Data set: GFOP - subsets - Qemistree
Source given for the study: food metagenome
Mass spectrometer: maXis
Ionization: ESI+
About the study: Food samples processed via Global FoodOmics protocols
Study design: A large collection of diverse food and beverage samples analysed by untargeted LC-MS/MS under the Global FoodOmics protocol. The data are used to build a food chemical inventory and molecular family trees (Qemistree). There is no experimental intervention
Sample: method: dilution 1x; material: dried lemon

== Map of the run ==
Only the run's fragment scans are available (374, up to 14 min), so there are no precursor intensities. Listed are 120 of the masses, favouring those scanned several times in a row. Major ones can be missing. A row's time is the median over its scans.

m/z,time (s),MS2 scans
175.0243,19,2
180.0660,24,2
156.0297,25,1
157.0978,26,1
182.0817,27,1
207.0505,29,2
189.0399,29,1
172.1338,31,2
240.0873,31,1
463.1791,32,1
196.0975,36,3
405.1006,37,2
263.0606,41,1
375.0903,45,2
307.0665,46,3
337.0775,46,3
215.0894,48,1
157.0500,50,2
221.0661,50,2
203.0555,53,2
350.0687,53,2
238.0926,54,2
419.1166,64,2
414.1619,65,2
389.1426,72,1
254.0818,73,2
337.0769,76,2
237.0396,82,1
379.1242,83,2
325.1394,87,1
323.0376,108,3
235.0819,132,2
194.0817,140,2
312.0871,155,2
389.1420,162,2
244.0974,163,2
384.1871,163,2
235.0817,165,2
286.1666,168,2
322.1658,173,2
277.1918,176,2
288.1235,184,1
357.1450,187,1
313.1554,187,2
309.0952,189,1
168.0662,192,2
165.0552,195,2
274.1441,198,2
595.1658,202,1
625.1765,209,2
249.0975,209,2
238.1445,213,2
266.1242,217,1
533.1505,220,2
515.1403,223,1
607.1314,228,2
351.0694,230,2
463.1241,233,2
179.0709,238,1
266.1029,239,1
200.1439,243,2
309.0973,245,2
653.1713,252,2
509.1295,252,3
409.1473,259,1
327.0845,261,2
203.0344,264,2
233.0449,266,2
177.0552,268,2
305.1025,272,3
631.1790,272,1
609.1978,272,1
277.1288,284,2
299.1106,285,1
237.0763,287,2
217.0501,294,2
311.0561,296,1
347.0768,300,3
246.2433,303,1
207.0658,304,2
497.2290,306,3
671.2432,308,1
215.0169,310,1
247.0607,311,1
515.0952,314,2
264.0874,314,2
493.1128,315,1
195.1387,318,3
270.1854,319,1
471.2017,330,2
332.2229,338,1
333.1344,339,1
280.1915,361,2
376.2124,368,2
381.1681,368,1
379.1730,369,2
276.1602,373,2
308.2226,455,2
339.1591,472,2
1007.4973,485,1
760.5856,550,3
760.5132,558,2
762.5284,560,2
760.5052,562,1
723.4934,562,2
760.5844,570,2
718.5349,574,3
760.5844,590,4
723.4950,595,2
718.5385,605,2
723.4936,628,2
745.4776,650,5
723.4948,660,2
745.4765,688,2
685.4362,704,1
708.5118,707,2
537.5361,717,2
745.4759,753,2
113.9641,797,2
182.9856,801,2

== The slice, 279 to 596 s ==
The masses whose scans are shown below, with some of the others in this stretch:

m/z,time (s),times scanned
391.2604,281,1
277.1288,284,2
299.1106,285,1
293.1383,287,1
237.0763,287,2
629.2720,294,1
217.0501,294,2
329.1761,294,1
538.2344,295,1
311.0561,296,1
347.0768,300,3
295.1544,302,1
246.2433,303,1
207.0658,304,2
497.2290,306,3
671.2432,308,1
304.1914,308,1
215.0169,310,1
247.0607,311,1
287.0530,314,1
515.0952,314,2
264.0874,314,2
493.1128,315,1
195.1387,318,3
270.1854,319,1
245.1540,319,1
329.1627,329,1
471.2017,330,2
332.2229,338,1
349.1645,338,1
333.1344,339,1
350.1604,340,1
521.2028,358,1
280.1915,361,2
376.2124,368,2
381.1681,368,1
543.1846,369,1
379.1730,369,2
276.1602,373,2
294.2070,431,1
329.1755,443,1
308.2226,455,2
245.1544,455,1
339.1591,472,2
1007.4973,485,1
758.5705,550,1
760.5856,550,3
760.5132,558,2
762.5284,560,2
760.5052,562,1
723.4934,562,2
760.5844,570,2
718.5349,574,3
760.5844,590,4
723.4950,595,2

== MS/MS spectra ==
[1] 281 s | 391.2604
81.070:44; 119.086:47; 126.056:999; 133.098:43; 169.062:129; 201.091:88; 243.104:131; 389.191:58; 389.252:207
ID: Candidate ion formulas, none certain: C22H35N2O4+, score 0.59. Top candidate: [M+H]+ of C22H34N2O4. If C22H35N2O4+: fragments: 201.091 C13H13O2+, 169.062 C7H9N2O3+, 133.098 C5H13N2O2+, 126.056 C6H8NO2+, 119.086 C9H11+, 81.070 C6H9+. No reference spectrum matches.

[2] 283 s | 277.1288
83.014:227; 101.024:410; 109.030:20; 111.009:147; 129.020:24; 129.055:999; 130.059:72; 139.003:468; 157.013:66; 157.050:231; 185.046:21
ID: Likely formula C12H20O7 ([M+H]+, ion C12H21O7+).
Annotated peaks:
157.050 C7H9O4+
129.055 C6H9O3+
111.009 C5H3O3+
101.024 C4H5O3+
Chance of each structure for C12H20O7 [M+H]+:
0.10 triethyl 1-hydroxypropane-1,2,3-tricarboxylate, CCOC(=O)CC(C(=O)OCC)C(O)C(=O)OCC
0.90 none of these

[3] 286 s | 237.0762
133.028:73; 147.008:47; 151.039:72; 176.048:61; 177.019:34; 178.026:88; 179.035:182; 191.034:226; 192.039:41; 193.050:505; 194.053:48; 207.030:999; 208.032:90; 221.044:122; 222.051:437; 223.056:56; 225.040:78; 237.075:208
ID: Likely formula C12H12O5 ([M+H]+, ion C12H13O5+). Likely class: Coumarins and derivatives.
Annotated peaks:
237.075 precursor
221.044 C11H9O5+ (loss of CH4)
207.030 C10H7O5+ (loss of C2H6)
193.050 C10H9O4+ (loss of C2H4O)
191.034 C10H7O4+ (loss of C2H6O)
179.035 C9H7O4+ (loss of C3H6O)
151.039 C8H7O3+ (loss of C4H6O2)
133.028 C8H5O2+
Chance of each structure for C12H12O5 [M+H]+:
0.26 5,7,8-Trimethoxycoumarin, COc1cc(OC)c2ccc(=O)oc2c1OC
0.14 5,6,7-Trimethoxycoumarin, COc1cc2oc(=O)ccc2c(OC)c1OC
0.03 5,6,7-trimethoxyisochromen-1-one, COc1cc2c(=O)occc2c(OC)c1OC
0.57 none of these

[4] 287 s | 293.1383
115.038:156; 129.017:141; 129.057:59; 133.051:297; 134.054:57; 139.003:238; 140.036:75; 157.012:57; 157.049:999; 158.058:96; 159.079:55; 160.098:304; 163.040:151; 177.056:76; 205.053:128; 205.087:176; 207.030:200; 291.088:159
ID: Low-mass fragments fit 160.098 C7H14NO3+, 115.038 C5H7O3+. No formula scored well. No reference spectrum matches.

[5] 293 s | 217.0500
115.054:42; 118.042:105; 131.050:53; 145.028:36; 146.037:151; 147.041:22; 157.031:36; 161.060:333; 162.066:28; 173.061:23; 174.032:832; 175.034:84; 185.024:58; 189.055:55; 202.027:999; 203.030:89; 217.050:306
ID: [M+H]+ of C12H8O4; probably Bergapten, COc1c2ccoc2cc2oc(=O)ccc12 or a near isomer.
Annotated peaks:
217.050 precursor
202.027 C11H6O4+•
189.055 C11H9O3+ (loss of CO)
174.032 C10H6O3+•
161.060 C10H9O2+ (loss of C2O2)
146.037 C9H6O2+•
131.050 C9H7O+ (loss of C3H2O3)
118.042 C8H6O+•
115.054 C9H7+
Chance of each structure for C12H8O4 [M+H]+:
0.45 Bergapten, COc1c2ccoc2cc2oc(=O)ccc12
0.06 methoxsalen, COc1c2occc2cc2ccc(=O)oc12
0.06 4-methoxyfuro[2,3-f]chromen-7-one, COc1cc2oc(=O)ccc2c2occc12
0.43 none of these

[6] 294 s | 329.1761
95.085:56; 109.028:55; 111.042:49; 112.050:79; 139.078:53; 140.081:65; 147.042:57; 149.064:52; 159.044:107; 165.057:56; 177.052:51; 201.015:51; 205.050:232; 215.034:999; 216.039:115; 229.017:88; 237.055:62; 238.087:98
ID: Ion formula probably C20H25O4+.
Annotated peaks:
215.034 C12H7O4+
205.050 C11H9O4+
159.044 C10H7O2+

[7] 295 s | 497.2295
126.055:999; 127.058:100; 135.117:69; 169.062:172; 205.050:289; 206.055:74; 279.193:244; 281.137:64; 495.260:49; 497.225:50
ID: Low-mass fragments fit 135.117 C10H15+. Candidate ion formulas, none certain: C22H38N2NaO7S+, score 0.10. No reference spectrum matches.

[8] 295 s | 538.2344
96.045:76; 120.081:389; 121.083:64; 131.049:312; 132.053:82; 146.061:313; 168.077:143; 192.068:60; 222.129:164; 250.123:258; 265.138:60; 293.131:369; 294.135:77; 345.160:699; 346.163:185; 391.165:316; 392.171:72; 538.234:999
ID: Low-mass fragments fit 168.077 C7H10N3O2+, 120.081 C8H10N+, 96.045 C5H6NO+. No formula scored well. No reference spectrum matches.

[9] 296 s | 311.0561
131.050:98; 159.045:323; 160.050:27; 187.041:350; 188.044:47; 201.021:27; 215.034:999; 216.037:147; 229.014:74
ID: No formula scored well. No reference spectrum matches.

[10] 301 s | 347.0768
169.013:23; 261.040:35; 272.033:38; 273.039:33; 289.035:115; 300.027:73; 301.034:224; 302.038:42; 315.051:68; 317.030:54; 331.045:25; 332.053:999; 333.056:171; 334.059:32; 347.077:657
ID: Level 3: C17H14O8 | [M+H]+ | Limocitrin or isomer | COc1cc(-c2oc3c(OC)c(O)cc(O)c3c(=O)c2O)ccc1O.
Annotated peaks:
347.077 precursor
332.053 C16H12O8+•
317.030 C15H9O8+ (loss of C2H6)
315.051 C16H11O7+ (loss of CH4O)
301.034 C15H9O7+ (loss of C2H6O)
289.035 C14H9O7+ (loss of C3H6O)

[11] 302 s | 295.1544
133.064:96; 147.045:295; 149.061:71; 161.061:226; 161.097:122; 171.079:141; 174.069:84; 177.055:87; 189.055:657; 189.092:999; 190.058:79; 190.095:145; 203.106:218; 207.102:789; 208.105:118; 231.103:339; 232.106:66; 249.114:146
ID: Ion formula probably C16H23O5+.
Annotated peaks:
231.103 C14H15O3+
207.102 C12H15O3+ (loss of C4H8O2)
189.092 C12H13O2+
177.055 C10H9O3+
161.097 C11H13O+
161.061 C10H9O2+
149.061 C9H9O2+
147.045 C9H7O2+
133.064 C9H9O+

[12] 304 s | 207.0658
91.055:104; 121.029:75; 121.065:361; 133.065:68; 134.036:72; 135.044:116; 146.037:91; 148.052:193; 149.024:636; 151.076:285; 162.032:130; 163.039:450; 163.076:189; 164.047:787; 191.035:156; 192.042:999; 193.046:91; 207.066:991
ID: [M+H]+, C11H10O4, COc1cc(OC)c2ccc(=O)oc2c1, Citropten [level 2] Stereochemistry is not determined.
Annotated peaks:
207.066 precursor
192.042 C10H8O4+•
191.035 C10H7O4+ (loss of CH4)
164.047 C9H8O3+•
163.076 C10H11O2+ (loss of CO2)
163.039 C9H7O3+ (loss of C2H4O)
162.032 C9H6O3+•
151.076 C9H11O2+ (loss of C2O2)
149.024 C8H5O3+ (loss of C3H6O)
148.052 C9H8O2+•
135.044 C8H7O2+ (loss of C3H4O2)
133.065 C9H9O+ (loss of C2H2O3)
121.065 C8H9O+ (loss of C3H2O3)
121.029 C7H5O2+ (loss of C4H6O2)

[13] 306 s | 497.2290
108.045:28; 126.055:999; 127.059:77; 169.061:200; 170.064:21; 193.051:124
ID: Low-mass fragments fit 169.061 C7H9N2O3+, 126.055 C6H8NO2+. No formula scored well. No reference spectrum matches.

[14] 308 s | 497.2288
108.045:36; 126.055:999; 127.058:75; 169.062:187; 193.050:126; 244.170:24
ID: Low-mass fragments fit 169.062 C7H9N2O3+, 126.055 C6H8NO2+. No formula scored well. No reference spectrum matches.

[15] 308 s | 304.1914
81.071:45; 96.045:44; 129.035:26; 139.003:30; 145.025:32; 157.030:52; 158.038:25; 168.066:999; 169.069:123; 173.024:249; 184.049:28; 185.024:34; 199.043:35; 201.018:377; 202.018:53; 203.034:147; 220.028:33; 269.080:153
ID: Ion formula probably C18H26NO3+. Some main peaks are unassigned, so the spectrum may be mixed.

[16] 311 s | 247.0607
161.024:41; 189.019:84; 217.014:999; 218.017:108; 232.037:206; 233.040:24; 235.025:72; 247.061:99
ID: Isopimpinellin, C13H10O5, [M+H]+, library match (level 2). SMILES COc1c2ccoc2c(OC)c2oc(=O)ccc12.
Annotated peaks:
247.061 precursor
232.037 C12H8O5+•
161.024 C9H5O3+ (loss of C4H6O2)

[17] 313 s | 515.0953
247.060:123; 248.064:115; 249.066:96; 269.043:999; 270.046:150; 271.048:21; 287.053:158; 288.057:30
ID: Comes out with scan 16, and the two masses fit one molecule, C13H10O5, as [M+H]+ there and [2M+Na]+ here. [2M+Na]+ of C13H10O5; best candidate, uncertain: Isopimpinellin, COc1c2ccoc2c(OC)c2oc(=O)ccc12. This ion alone may not settle the call.
Annotated peaks:
287.053 C13H12NaO6+
269.043 C13H10NaO5+
247.060 C13H11O5+

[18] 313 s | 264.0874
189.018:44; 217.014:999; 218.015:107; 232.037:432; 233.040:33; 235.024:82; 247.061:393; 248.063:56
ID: Appears at about the same time as scan 16, and the two masses fit one molecule, C13H10O5, as [M+H]+ there and [M+NH4]+ here. [M+NH4]+, C13H10O5, COc1c2ccoc2c(OC)c2oc(=O)ccc12, Isopimpinellin [level 2] Regioisomers cannot be ruled out by MS2.
Annotated peaks:
247.061 C13H11O5+ (loss of NH3)
232.037 C12H8O5+•

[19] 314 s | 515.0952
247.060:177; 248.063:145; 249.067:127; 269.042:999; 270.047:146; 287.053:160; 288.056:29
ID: Comes out with scan 16, and together they fit one molecule, C13H10O5, as [M+H]+ there and [2M+Na]+ here. [2M+Na]+ of C13H10O5; best candidate, uncertain: Isopimpinellin, COc1c2ccoc2c(OC)c2oc(=O)ccc12. This ion alone may not settle the call.
Annotated peaks:
287.053 C13H12NaO6+
269.042 C13H10NaO5+
247.060 C13H11O5+

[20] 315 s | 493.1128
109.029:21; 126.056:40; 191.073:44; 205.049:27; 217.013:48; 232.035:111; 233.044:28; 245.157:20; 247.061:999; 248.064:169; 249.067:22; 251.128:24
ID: Elutes with scan 16, and together they fit one molecule, C13H10O5, as [M+H]+ there and [2M+H]+ here. That would make the ion C26H21O10+.
Annotated peaks:
247.061 C13H11O5+

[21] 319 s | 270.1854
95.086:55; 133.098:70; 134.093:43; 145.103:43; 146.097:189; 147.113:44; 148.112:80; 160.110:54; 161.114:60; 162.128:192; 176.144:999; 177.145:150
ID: Likely formula C18H23NO ([M+H]+, ion C18H24NO+).
Annotated peaks:
176.144 C12H18N+ (loss of C6H6O)
162.128 C11H16N+
148.112 C10H14N+
146.097 C10H12N+
95.086 C7H11+

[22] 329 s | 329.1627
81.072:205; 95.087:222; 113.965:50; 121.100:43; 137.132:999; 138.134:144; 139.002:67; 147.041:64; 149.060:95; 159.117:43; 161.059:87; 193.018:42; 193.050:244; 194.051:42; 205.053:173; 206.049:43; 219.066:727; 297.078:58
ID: Low-mass fragments fit 137.132 C10H17+, 95.087 C7H11+. Candidate ion formulas, none certain: C15H26N2O4P+, score 0.19. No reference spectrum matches.

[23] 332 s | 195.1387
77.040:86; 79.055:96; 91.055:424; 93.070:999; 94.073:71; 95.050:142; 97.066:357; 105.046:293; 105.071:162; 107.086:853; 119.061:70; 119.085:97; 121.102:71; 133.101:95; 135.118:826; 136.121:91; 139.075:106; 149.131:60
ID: Ion formula C12H19O2+; adduct and structure open.
Annotated peaks:
139.075 C8H11O2+ (loss of C4H8)
135.118 C10H15+ (loss of C2H4O2)
133.101 C10H13+ (loss of C2H6O2)
121.102 C9H13+ (loss of C3H6O2)
119.085 C9H11+ (loss of C3H8O2)
107.086 C8H11+ (loss of C4H8O2)
105.071 C8H9+ (loss of C4H10O2)
97.066 C6H9O+ (loss of C6H10O)
95.050 C6H7O+
93.070 C7H9+
91.055 C7H7+
79.055 C6H7+

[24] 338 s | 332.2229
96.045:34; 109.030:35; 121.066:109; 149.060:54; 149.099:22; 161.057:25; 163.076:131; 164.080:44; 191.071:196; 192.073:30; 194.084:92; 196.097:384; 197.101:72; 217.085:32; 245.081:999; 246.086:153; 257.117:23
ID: Ion formula probably C20H30NO3+. Some main peaks are unassigned, so the spectrum may be mixed.

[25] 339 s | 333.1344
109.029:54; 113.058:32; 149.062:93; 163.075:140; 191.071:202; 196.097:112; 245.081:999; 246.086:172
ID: Ion formula probably C18H21O6+. This ion alone may not settle the call.
Annotated peaks:
245.081 C14H13O4+ (loss of C4H8O2)
191.071 C11H11O3+
163.075 C10H11O2+
109.029 C6H5O2+

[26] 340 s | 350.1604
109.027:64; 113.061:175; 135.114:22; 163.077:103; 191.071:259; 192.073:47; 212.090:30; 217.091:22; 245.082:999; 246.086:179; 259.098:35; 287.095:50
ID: Ion formula probably C18H24NO6+.
Annotated peaks:
245.082 C14H13O4+
191.071 C11H11O3+
113.061 C6H9O2+

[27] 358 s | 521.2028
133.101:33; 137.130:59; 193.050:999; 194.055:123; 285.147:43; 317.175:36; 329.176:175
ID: [M+H]+ of C26H32O11; a weak lead is cypellocarpin C, Cc1cc(=O)c2c(O)cc(OC3OC(COC(=O)C4=CCC(C(C)(C)O)CC4)C(O)C(O)C3O)cc2o1 or something close to it.
Annotated peaks:
329.176 C20H25O4+
193.050 C10H9O4+
Chance of each structure for C26H32O11 [M+H]+:
0.32 cypellocarpin C, Cc1cc(=O)c2c(O)cc(OC3OC(COC(=O)C4=CCC(C(C)(C)O)CC4)C(O)C(O)C3O)cc2o1
0.07 Eucamalduside A, C=CC(C)(O)CCC=C(C)C(=O)OCC1OC(Oc2cc(O)c3c(=O)cc(C)oc3c2)C(O)C(O)C1O
0.05 Cc1coc2cc(OC3OC(COC(=O)C4=CCC(C(C)(C)O)CC4)C(O)C(O)C3O)cc(O)c2c1=O
0.56 none of these

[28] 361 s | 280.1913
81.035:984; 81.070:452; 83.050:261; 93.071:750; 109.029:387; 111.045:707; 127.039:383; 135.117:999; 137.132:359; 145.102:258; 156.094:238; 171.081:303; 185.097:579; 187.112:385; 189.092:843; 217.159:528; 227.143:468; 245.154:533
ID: Likely formula C16H22O3 ([M+NH4]+, ion C16H26NO3+).
Annotated peaks:
245.154 C16H21O2+ (loss of H2O + NH3)
227.143 C16H19O+ (loss of 2 H2O + NH3)
217.159 C15H21O+ (loss of CH5NO2)
187.112 C13H15O+
185.097 C13H13O+
145.102 C11H13+
137.132 C10H17+
135.117 C10H15+
127.039 C6H7O3+
111.045 C6H7O2+
109.029 C6H5O2+
93.071 C7H9+
83.050 C5H7O+
81.070 C6H9+

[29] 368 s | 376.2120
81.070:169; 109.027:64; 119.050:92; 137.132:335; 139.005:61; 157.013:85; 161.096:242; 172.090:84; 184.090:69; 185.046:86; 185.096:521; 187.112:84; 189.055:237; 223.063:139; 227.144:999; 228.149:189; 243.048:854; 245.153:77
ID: Ion formula probably C21H30NO5+. This ion alone may not settle the call.
Annotated peaks:
227.144 C16H19O+
189.055 C11H9O3+
187.112 C13H15O+
185.096 C13H13O+
185.046 C8H9O5+
157.013 C6H5O5+
137.132 C10H17+
119.050 C8H7O+
81.070 C6H9+

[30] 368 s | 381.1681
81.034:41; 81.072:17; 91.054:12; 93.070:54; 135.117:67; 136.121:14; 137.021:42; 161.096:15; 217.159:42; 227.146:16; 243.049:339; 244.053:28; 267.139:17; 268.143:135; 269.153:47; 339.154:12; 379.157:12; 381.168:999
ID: Ion formula probably C21H26NaO5+.
Annotated peaks:
381.168 precursor
269.153 C16H22NaO2+
268.143 C16H21NaO2+•
267.139 C18H19O2+
217.159 C15H21O+
161.096 C11H13O+
137.021 C5H6NaO3+
135.117 C10H15+
93.070 C7H9+
81.034 C5H5O+
Chance of each structure for C21H26O5 [M+Na]+:
0.26 Malabaricone C, O=C(CCCCCCCCc1ccc(O)c(O)c1)c1c(O)cccc1O
0.74 none of these

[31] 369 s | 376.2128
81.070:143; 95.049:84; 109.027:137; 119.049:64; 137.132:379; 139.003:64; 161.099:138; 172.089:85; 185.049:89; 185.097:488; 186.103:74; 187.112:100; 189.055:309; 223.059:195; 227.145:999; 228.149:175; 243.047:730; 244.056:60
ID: Ion formula probably C21H30NO5+. This ion alone may not settle the call.
Annotated peaks:
227.145 C16H19O+
189.055 C11H9O3+
187.112 C13H15O+
185.097 C13H13O+
137.132 C10H17+
119.049 C8H7O+
95.049 C6H7O+
81.070 C6H9+

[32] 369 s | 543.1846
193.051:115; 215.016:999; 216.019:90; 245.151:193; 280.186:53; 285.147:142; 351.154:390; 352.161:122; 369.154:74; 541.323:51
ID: Ion formula probably C26H32NaO11+.
Annotated peaks:
285.147 C16H22NaO3+
245.151 C14H22NaO2+
215.016 C6H8NaO7+
193.051 C10H9O4+

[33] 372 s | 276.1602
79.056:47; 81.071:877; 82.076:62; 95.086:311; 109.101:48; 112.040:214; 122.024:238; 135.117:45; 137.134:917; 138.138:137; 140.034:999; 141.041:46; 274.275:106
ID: Likely formula C16H21NO3 ([M+H]+, ion C16H22NO3+).
Annotated peaks:
140.034 C6H6NO3+
135.117 C10H15+
122.024 C6H4NO2+
112.040 C5H6NO2+
109.101 C8H13+
95.086 C7H11+
81.071 C6H9+
Chance of each structure for C16H21NO3 [M+H]+:
0.12 CC1(C)C2CCC1(C)C(OC(=O)c1ccc[nH]c1=O)C2
0.08 CCCCCC=CC=CCOC(=O)c1cccnc1O (in silico)
0.03 CC1(C)C2CCC1(C)C(OC(=O)c1cccc(=O)[nH]1)C2
0.77 none of these

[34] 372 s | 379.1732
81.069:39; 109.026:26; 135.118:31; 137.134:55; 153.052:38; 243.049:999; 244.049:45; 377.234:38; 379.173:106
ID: Ion formula probably C18H28NaO7+.
Annotated peaks:
379.173 precursor
243.049 C8H12NaO7+
137.134 C10H17+

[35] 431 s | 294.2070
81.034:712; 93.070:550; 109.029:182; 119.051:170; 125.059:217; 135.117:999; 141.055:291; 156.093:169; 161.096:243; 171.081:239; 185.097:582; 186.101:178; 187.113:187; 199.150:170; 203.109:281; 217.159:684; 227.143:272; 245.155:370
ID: Ion formula C17H28NO3+; adduct and structure open.
Annotated peaks:
245.155 C16H21O2+
227.143 C16H19O+
217.159 C15H21O+ (loss of C2H7NO2)
199.150 C15H19+
161.096 C11H13O+
156.093 C12H12+•
141.055 C7H9O3+
135.117 C10H15+
109.029 C6H5O2+
93.070 C7H9+
81.034 C5H5O+
Chance of each structure for C17H24O3 [M+NH4]+:
0.15 C=C1CCC=C(C)C(=O)C(OC(C)=O)C2C1CC2(C)C
0.06 CC(=O)OC(C=C(C)CCC=C(C)C)Cc1ccoc1
0.79 none of these

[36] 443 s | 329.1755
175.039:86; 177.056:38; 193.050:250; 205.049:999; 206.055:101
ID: Likely formula C20H24O4 ([M+H]+, ion C20H25O4+).
Annotated peaks:
205.049 C11H9O4+
193.050 C10H9O4+
175.039 C10H7O3+

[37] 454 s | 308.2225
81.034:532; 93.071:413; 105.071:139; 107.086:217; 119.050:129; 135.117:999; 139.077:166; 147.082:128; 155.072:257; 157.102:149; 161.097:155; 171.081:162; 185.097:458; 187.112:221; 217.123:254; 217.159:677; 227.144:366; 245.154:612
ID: Likely formula C18H26O3 ([M+NH4]+, ion C18H30NO3+).
Annotated peaks:
245.154 C16H21O2+
227.144 C16H19O+
217.159 C15H21O+ (loss of C3H9NO2)
161.097 C11H13O+
157.102 C12H13+
155.072 C8H11O3+
147.082 C10H11O+
135.117 C10H15+
119.050 C8H7O+
107.086 C8H11+
105.071 C8H9+
81.034 C5H5O+

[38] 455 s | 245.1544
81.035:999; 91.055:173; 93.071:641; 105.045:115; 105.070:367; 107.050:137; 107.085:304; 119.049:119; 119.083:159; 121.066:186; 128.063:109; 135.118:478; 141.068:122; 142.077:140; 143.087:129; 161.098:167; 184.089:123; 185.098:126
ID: Ion formula probably C16H21O2+.
Annotated peaks:
185.098 C13H13O+ (loss of C3H8O)
184.089 C13H12O+•
143.087 C11H11+
142.077 C11H10+•
135.118 C10H15+
128.063 C10H8+•
121.066 C8H9O+
119.049 C8H7O+
107.085 C8H11+
107.050 C7H7O+
105.070 C8H9+
93.071 C7H9+
91.055 C7H7+

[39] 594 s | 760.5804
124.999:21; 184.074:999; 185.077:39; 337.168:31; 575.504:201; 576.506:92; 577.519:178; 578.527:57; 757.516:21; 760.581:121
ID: Probably PC 34:2, C42H80NO8P, as [M+H]+. What was isolated is the M+2 isotope of that ion.

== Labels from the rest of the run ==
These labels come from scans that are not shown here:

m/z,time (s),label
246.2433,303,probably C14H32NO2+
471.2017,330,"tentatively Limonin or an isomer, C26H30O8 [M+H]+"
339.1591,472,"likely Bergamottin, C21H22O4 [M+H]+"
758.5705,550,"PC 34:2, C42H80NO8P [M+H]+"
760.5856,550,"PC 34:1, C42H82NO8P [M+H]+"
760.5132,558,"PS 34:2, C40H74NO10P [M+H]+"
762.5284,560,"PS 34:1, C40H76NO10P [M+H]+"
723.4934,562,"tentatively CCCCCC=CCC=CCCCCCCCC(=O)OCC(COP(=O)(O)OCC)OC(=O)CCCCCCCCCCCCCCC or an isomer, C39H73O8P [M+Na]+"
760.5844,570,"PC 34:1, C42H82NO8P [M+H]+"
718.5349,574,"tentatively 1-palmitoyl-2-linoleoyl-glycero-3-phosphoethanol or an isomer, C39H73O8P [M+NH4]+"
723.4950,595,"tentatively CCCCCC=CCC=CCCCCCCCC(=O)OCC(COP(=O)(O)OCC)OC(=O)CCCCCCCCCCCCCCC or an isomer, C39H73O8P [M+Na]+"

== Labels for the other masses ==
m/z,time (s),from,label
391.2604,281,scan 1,not assigned
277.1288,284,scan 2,probably C12H20O7 [M+H]+
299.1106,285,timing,probably [M+Na]+ of the molecule that gives 277.1288 (C12H20O7)
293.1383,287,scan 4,not assigned
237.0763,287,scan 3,probably C12H12O5 [M+H]+
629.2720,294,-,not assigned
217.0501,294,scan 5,"likely Bergapten or an isomer, C12H8O4 [M+H]+"
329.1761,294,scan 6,tentatively C20H25O4+
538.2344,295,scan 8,not assigned
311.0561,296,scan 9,not assigned
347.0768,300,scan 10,"tentatively Limocitrin or an isomer, C17H14O8 [M+H]+"
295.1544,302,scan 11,tentatively C16H23O5+
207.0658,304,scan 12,"putatively Citropten, C11H10O4 [M+H]+"
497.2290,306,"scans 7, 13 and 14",not assigned
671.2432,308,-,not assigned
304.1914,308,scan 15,tentatively C18H26NO3+ (the spectrum may be mixed)
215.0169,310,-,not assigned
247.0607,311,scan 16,"putatively Isopimpinellin, C13H10O5 [M+H]+"
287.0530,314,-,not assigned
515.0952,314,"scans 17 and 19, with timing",probably [2M+Na]+ of the molecule that gives 247.0607 (putatively Isopimpinellin)
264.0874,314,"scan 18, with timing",probably [M+NH4]+ of the molecule that gives 247.0607 (putatively Isopimpinellin)
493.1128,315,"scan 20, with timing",probably [2M+H]+ of the molecule that gives 247.0607 (putatively Isopimpinellin)
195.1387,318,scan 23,C12H19O2+
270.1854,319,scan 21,probably C18H23NO [M+H]+
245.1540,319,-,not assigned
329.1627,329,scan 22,not assigned
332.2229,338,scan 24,tentatively C20H30NO3+ (the spectrum may be mixed)
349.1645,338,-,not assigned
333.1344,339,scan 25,tentatively C18H21O6+
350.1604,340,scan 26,tentatively C18H24NO6+
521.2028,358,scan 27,"tentatively cypellocarpin C or an isomer, C26H32O11 [M+H]+"
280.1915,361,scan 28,probably C16H22O3 [M+NH4]+
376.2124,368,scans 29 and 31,tentatively C21H30NO5+
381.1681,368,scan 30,tentatively C21H26NaO5+
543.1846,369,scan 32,tentatively C26H32NaO11+
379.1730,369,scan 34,tentatively C18H28NaO7+
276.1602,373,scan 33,probably C16H21NO3 [M+H]+
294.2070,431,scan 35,C17H28NO3+
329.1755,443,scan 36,probably C20H24O4 [M+H]+
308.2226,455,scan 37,probably C18H26O3 [M+NH4]+
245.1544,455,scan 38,tentatively C16H21O2+
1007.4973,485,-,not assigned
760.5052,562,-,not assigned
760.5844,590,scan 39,perhaps an isotope peak of C42H81NO8P+

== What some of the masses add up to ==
- At 284 s, 2 masses probably come from one molecule, C12H20O7: 277.1288 [M+H]+ and 299.1106 [M+Na]+.
- At 311 s, 4 masses probably come from one molecule, putatively Isopimpinellin (C13H10O5): 247.0607 [M+H]+, 264.0874 [M+NH4]+, 493.1128 [2M+H]+ and 515.0952 [2M+Na]+.